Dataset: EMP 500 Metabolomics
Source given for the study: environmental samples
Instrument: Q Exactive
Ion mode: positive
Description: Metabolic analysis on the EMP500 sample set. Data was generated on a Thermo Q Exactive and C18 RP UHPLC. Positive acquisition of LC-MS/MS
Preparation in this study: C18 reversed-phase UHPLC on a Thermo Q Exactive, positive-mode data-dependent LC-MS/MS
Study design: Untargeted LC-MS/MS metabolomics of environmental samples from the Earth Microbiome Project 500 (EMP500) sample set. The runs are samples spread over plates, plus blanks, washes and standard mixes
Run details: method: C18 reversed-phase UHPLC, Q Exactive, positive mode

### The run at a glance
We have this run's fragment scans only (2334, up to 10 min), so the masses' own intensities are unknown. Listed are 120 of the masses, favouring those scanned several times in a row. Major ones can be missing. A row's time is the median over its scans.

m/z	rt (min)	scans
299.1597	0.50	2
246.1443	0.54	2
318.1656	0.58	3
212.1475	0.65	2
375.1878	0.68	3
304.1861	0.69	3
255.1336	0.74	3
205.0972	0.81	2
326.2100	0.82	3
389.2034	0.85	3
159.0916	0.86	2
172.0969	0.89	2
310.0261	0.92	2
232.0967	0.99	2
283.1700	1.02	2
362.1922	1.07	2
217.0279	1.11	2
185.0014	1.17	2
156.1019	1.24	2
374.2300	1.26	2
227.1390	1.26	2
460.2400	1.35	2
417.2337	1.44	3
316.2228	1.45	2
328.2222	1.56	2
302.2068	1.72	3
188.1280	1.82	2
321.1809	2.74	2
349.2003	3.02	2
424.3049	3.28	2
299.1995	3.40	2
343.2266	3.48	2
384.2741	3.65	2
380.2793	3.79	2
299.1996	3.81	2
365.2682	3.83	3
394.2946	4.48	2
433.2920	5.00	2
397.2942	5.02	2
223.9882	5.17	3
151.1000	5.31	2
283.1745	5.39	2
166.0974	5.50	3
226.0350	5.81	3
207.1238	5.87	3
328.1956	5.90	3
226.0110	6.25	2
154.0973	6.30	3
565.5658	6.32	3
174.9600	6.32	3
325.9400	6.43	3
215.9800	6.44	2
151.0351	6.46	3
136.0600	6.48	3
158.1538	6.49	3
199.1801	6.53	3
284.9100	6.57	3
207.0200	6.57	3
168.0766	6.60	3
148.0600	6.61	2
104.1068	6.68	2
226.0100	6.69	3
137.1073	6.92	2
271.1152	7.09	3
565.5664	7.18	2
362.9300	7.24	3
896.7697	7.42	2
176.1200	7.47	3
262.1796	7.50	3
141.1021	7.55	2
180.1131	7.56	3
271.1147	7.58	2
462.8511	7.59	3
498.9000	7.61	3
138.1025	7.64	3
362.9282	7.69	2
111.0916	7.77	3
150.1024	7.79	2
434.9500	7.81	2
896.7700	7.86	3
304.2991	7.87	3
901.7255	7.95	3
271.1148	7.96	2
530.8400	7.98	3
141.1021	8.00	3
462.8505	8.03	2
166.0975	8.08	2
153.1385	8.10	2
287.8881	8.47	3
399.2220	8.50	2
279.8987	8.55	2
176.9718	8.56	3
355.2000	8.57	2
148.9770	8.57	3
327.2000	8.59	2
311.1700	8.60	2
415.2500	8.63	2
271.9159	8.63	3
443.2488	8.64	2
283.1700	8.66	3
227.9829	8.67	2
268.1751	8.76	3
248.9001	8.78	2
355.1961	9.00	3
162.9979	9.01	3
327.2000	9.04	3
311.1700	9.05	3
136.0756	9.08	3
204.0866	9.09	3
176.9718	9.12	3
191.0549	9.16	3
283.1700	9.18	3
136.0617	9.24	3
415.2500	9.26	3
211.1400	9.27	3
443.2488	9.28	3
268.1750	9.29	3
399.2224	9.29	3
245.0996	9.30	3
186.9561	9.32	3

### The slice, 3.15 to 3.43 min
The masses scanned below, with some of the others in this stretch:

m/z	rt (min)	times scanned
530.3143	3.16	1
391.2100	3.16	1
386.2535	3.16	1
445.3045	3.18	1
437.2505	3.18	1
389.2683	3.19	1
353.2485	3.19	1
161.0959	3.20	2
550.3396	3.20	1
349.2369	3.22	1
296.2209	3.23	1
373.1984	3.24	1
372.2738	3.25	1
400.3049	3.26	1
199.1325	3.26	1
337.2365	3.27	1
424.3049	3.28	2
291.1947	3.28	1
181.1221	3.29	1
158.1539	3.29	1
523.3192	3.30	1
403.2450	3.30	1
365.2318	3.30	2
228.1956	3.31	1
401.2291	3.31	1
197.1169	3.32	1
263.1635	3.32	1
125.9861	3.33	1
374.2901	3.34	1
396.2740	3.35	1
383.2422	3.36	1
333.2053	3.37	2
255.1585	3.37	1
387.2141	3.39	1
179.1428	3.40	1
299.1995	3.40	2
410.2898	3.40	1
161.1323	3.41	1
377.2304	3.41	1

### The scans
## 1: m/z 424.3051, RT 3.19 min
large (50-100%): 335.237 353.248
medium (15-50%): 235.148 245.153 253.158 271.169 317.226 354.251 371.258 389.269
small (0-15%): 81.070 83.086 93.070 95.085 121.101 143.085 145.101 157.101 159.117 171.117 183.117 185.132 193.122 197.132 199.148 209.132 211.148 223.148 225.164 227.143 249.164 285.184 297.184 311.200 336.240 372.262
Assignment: Losses from the precursor: H2O + NH3 to 389.269. Fragments: 389.269 C24H37O4+, 371.258 C24H35O3+, 353.248 C24H33O2+, 335.237 C24H31O+, 227.143 C16H19O+, 209.132 C16H17+. [M+NH4]+ of C24H38O5; best candidate, uncertain: 7-Ketodeoxycholic acid, CC(CCC(=O)O)C1CCC2C3C(=O)CC4CC(O)CCC4(C)C3CC(O)C12C. Confidence 0.67. Class: Steroids and steroid derivatives.
Chance of each structure for C24H38O5 [M+NH4]+: 7-Ketodeoxycholic acid, CC(CCC(=O)O)C1CCC2C3C(=O)CC4CC(O)CCC4(C)C3CC(O)C12C (0.67) | something else (0.33)

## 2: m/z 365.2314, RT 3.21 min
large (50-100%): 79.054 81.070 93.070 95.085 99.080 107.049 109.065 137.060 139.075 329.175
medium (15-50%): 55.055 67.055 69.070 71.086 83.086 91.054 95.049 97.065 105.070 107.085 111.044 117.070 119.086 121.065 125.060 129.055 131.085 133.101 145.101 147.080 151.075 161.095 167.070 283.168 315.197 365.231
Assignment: Fragments: 137.060 C8H9O2+, 109.065 C7H9O+, 93.070 C7H9+, 81.070 C6H9+. Composition C21H33O5+; not identified further. Confidence 0.98.

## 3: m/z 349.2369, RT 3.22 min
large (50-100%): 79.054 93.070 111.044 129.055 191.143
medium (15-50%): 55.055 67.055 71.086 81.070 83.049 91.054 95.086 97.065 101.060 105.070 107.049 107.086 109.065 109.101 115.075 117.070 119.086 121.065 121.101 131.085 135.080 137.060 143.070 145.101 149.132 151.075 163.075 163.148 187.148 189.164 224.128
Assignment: Assigned ions: 93.070 C7H9+, 79.054 C6H7+. Composition C21H33O4+; not identified further. Confidence 1.00.

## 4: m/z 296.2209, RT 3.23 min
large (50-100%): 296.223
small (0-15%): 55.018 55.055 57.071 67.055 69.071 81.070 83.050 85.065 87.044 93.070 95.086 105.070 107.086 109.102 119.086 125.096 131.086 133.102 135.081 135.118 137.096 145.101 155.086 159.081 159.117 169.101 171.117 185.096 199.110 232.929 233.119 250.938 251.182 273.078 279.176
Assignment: Ion formula probably C17H30NO3+. Confidence 0.60.

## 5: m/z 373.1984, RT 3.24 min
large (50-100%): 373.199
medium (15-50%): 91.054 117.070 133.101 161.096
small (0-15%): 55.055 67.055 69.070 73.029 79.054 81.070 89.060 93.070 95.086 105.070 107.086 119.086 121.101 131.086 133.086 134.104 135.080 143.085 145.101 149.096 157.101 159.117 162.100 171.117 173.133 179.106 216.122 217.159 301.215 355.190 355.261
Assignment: Losses from the precursor: H2O to 355.190. C20H30NaO5+; most likely C20H30O5 as [M+Na]+. No structure assigned. This scan alone may not settle the call. Confidence 0.92.

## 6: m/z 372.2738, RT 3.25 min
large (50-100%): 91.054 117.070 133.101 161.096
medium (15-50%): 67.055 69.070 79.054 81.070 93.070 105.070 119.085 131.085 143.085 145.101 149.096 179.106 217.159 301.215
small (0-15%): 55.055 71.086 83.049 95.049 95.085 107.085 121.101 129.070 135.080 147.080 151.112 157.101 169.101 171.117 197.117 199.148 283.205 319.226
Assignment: Peaks explained: 161.096 C11H13O+, 133.101 C10H13+, 117.070 C9H9+. C20H38NO5+; most likely C20H34O5 as [M+NH4]+. No structure assigned. Confidence 0.95. Class: Fatty Acyls.
Chance of each structure for C20H34O5 [M+NH4]+: 13,14-dihydro-15-keto-PGF2alpha (LMFA03010027), CCCCCC(=O)CCC1C(O)CC(O)C1CC=CCCCC(=O)O (0.36) | something else (0.64)

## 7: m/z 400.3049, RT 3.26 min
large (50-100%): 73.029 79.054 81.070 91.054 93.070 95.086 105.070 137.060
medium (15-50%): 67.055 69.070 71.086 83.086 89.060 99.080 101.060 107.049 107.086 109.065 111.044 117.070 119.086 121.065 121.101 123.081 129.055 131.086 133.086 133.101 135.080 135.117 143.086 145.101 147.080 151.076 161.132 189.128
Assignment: C22H42NO5+; most likely C22H38O5 as [M+NH4]+. No structure assigned. Confidence 0.77.

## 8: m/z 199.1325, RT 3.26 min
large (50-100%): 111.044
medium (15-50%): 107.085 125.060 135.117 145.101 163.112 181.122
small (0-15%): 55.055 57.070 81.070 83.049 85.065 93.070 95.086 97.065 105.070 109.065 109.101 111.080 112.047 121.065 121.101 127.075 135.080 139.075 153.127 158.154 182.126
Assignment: Composition C11H19O3+; not identified further. Confidence 1.00.

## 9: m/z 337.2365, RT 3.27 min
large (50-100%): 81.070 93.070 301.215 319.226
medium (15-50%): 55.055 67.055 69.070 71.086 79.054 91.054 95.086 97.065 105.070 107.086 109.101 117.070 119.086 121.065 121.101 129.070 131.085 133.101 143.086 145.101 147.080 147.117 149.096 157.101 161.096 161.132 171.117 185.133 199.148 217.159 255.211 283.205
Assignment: Elutes with scan 6, and the two masses fit one molecule, C20H34O5, as [M+NH4]+ there and [M+H-H2O]+ here. The ion is then C20H33O4+.

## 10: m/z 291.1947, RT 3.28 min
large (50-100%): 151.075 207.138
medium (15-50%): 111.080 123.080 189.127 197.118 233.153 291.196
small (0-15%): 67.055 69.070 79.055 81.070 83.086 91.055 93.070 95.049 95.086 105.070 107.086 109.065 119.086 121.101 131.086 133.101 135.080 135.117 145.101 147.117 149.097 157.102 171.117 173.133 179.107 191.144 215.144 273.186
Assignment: Assigned product ions: 207.138 C13H19O2+, 189.127 C13H17O+, 151.075 C9H11O2+, 111.080 C7H11O+. Composition C18H27O3+; not identified further. Confidence 0.99.

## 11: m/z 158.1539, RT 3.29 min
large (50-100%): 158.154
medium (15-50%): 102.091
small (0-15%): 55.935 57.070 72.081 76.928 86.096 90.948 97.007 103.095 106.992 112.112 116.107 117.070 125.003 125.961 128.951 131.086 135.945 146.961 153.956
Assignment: Losses from the precursor: C4H8 to 102.091. Assigned ions: 112.112 C7H14N+, 102.091 C5H12NO+, 72.081 C4H10N+, 57.070 C4H9+. C9H20NO+; most likely C9H19NO as [M+H]+. No structure assigned. Confidence 0.88.
Chance of each structure for C9H19NO [M+H]+: 3-methyl-N-(2-methylpropyl)butanamide, CC(C)CNC(=O)CC(C)C (0.06) | N-(2-methylpropyl)pentanamide, CCCCC(=O)NCC(C)C (0.06) | N,N-dibutylformamide, CCCCN(C=O)CCCC (0.05) | something else (0.83)

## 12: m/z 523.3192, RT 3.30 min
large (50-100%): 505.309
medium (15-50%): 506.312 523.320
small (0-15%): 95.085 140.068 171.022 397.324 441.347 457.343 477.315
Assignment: Losses from the precursor: H2O to 505.309. Ranked ion formulas (unconfirmed): C28H47N2O5S+, score 0.73. Top candidate: [M+H]+ of C28H46N2O5S. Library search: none.

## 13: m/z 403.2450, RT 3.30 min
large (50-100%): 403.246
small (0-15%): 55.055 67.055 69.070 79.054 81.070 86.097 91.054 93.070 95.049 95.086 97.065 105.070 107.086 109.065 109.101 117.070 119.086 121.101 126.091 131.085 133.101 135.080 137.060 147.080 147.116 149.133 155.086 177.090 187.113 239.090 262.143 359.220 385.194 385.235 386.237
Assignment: Losses from the precursor: H2O to 385.235. Small ions: 105.070 C8H9+, 95.086 C7H11+, 93.070 C7H9+, 81.070 C6H9+, 67.055 C5H7+. Ranked ion formulas (unconfirmed): C19H35N2O7+, score 0.20. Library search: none.

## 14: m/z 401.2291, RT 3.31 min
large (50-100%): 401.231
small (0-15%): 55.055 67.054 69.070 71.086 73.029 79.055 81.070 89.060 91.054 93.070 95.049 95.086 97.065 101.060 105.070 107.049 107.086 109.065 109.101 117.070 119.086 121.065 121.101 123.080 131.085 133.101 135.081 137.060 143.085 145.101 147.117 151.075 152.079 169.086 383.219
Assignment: Losses from the precursor: H2O to 383.219. Small ions: 105.070 C8H9+, 95.086 C7H11+, 93.070 C7H9+, 81.070 C6H9+, 67.054 C5H7+. Ranked ion formulas (unconfirmed): C19H33N2O7+, score 0.24. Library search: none.

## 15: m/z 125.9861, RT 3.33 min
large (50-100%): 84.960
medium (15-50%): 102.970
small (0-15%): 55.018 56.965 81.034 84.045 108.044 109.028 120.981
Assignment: Reads as calcium adduct ion (CaC3H4NO2+). Confidence 0.65.

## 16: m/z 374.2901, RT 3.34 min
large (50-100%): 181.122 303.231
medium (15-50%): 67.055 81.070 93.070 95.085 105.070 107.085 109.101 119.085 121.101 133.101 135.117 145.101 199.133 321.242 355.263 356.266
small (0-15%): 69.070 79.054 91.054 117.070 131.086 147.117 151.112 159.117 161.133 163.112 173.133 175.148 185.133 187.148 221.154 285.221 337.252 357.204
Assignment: C20H40NO5+; most likely C20H36O5 as [M+NH4]+. No structure assigned. Confidence 0.89.

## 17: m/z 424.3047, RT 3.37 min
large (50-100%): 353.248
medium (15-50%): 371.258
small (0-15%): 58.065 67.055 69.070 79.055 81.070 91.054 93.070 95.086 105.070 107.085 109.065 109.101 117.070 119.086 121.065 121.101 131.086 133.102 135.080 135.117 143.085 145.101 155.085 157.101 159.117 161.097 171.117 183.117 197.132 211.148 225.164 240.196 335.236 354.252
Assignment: Composition C24H42NO5+; not identified further. Confidence 1.00. Class: Steroids and steroid derivatives.

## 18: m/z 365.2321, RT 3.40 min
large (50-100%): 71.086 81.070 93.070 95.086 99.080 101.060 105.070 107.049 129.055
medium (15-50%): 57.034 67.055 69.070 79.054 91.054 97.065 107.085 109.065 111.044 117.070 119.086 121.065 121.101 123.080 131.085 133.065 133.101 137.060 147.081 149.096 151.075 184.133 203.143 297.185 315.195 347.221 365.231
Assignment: Composition C21H33O5+; not identified further. Confidence 1.00.

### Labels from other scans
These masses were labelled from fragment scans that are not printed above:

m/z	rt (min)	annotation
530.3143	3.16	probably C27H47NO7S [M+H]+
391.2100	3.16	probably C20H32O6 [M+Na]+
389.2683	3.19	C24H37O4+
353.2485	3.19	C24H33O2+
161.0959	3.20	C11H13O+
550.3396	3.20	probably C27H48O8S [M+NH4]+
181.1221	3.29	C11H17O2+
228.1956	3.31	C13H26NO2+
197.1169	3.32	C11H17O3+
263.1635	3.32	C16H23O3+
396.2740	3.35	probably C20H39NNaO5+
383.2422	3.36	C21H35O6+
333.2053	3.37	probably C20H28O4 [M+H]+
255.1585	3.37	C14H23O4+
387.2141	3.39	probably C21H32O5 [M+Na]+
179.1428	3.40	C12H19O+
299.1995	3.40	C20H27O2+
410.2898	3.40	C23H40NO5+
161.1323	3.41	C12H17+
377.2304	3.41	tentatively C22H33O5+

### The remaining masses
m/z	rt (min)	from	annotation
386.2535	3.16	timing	probably [M+NH4]+ of the molecule that gives 391.2100 (C20H32O6)
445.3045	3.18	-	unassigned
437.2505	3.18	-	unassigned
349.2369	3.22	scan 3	C21H33O4+
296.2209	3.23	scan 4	tentatively C17H30NO3+
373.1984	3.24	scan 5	probably C20H30O5 [M+Na]+
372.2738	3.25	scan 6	probably C20H34O5 [M+NH4]+
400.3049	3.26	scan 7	probably C22H38O5 [M+NH4]+
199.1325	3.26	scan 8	C11H19O3+
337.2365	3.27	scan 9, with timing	probably [M+H-H2O]+ of the molecule that gives 372.2738 (C20H34O5)
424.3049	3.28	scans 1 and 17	tentatively 7-Ketodeoxycholic acid, C24H38O5 [M+NH4]+
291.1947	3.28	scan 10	C18H27O3+
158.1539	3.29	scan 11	probably C9H19NO [M+H]+
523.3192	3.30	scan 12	unassigned
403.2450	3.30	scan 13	unassigned
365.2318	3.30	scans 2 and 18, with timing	probably [M+H]+ of the molecule that gives 387.2141 (C21H32O5)
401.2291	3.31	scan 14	unassigned
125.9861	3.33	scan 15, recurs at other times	probably a calcium adduct ion (perhaps background, or a peak's tail)
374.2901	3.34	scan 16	probably C20H36O5 [M+NH4]+

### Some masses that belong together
- At 3.16 min, 2 masses probably come from one molecule, C20H32O6: 391.2100 [M+Na]+ and 386.2535 [M+NH4]+.
- At 3.25 min, 2 masses probably come from one molecule, C20H34O5: 372.2738 [M+NH4]+ and 337.2365 [M+H-H2O]+.
- At 3.39 min, 2 masses probably come from one molecule, C21H32O5: 387.2141 [M+Na]+ and 365.2318 [M+H]+.